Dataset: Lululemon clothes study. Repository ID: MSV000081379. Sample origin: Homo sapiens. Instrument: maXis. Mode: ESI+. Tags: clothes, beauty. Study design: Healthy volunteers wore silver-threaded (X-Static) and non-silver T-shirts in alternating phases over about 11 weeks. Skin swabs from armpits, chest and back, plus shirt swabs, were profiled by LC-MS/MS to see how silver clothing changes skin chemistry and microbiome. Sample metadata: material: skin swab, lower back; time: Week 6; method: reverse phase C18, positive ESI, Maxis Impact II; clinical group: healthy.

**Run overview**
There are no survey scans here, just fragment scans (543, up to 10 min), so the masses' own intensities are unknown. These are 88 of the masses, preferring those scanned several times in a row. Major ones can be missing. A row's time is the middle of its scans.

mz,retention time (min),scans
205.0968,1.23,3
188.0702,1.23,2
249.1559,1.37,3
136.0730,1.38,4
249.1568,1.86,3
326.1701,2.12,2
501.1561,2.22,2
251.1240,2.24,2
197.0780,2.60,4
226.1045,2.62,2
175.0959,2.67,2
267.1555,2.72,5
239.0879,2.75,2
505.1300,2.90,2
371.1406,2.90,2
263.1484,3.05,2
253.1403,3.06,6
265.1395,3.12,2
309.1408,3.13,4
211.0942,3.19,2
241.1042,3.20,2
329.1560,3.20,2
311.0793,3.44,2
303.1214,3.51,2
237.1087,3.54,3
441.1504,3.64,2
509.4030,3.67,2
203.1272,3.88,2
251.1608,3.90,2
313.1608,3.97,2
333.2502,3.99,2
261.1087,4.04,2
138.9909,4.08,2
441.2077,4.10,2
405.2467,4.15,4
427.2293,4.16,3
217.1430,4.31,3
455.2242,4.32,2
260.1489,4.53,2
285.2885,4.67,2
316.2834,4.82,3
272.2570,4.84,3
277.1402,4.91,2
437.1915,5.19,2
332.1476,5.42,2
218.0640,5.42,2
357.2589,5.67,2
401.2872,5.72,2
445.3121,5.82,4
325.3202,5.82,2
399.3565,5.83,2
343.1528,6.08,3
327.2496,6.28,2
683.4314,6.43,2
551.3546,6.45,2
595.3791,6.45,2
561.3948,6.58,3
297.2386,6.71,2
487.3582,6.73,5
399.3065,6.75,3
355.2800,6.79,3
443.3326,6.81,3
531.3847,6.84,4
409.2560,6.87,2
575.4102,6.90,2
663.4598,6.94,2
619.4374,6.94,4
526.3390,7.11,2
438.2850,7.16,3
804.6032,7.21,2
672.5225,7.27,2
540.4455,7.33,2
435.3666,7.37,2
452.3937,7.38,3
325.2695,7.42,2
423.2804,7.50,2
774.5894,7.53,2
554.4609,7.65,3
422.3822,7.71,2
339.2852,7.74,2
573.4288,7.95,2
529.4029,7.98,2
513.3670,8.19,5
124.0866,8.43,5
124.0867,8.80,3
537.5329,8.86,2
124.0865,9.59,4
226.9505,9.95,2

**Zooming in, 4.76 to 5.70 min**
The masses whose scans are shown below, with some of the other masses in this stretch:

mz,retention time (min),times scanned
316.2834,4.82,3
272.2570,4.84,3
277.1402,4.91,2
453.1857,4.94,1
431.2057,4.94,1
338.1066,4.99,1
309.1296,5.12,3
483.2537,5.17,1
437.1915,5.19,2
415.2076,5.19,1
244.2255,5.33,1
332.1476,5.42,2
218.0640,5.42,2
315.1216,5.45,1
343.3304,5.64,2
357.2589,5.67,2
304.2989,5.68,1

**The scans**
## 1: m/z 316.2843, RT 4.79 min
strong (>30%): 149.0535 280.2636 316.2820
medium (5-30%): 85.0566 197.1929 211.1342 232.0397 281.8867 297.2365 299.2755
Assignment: Best ion formula, uncertain: C18H38NO3+. Much of the strong signal is not assigned to this ion.

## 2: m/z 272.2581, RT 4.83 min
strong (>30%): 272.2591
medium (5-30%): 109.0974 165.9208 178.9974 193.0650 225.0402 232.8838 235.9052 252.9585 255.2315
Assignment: Best ion formula, uncertain: C16H34NO2+.

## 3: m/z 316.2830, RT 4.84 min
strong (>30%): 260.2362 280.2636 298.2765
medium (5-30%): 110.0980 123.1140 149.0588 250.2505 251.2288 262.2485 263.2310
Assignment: Fragments: 298.2765 C18H36NO2+, 280.2636 C18H34NO+, 250.2505 C17H32N+, 110.0980 C7H12N+. Best ion formula, uncertain: C18H38NO3+.

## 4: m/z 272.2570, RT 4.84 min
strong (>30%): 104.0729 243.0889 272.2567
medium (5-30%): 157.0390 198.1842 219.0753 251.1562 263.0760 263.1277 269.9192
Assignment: Best ion formula, uncertain: C16H34NO2+. A better scan would help confirm this. Much of the strong signal is not assigned to this ion.

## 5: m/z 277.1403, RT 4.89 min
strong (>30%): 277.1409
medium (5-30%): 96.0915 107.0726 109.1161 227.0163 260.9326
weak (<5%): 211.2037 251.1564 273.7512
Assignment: Ion formula C14H22NaO4+; adduct and structure open. This ion alone may not settle the call.

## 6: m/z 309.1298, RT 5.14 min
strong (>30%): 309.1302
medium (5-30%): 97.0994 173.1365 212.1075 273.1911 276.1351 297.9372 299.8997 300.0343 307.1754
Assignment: Best ion formula, uncertain: C14H22NaO6+. This ion alone may not settle the call.

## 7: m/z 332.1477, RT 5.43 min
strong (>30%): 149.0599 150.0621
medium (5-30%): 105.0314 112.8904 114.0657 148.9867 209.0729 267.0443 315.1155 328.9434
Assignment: Best ion formula, uncertain: C18H22NO5+. A better scan would help confirm this. Much of the strong signal is not assigned to this ion.

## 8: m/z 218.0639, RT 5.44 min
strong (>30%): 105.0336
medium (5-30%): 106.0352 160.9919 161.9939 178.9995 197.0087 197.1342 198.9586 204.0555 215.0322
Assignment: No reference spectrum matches. Candidate ion formulas, none certain: C12H12NOS+ 0.13.

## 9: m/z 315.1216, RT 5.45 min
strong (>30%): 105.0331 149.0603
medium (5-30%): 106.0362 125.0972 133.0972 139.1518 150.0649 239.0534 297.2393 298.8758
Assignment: Assigned product ions: 149.0603 C9H9O2+, 125.0972 C8H13O+, 105.0331 C7H5O+. [M+H]+ of C18H18O5, probably Diethylene glycol dibenzoate, O=C(OCCOCCOC(=O)c1ccccc1)c1ccccc1.

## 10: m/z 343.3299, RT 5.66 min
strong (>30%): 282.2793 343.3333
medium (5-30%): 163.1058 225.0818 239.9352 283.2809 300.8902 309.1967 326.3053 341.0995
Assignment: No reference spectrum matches. Candidate ion formulas, none certain: C20H43N2O2+ 0.13. Neutral losses: NH3 to 326.3053.

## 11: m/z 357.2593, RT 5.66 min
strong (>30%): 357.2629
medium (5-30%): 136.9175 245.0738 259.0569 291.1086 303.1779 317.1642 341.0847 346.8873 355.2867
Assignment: Best ion formula, uncertain: C20H37O5+. A better scan would help confirm this. Much of the strong signal is not assigned to this ion.

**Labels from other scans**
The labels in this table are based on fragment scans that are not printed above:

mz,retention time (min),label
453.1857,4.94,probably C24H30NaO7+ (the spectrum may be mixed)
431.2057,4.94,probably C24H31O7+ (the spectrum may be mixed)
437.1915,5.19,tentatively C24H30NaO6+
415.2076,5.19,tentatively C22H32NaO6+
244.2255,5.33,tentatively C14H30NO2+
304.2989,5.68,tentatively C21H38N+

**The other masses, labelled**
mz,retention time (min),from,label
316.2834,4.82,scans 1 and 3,tentatively C18H38NO3+ (the spectrum may be mixed)
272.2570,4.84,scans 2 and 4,tentatively C16H34NO2+
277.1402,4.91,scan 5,probably C14H22NaO4+
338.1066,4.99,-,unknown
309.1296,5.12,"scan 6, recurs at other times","tentatively C14H22NaO6+ (perhaps background, or a peak's tail)"
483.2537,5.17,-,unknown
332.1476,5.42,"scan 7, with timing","probably [M+NH4]+ of the molecule that gives 315.1216 (likely Diethylene glycol dibenzoate), usually a lab contaminant"
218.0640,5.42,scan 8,unknown
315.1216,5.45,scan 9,"likely Diethylene glycol dibenzoate, C18H18O5 [M+H]+, usually a lab contaminant"
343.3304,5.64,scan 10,unknown
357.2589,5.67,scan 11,"tentatively C20H37O5+ (the spectrum may be mixed), in a PEG-type series, so probably a contaminant"

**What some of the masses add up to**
- At 5.45 min, 2 masses probably come from one molecule, likely Diethylene glycol dibenzoate (C18H18O5), usually a lab contaminant: 315.1216 [M+H]+ and 332.1476 [M+NH4]+.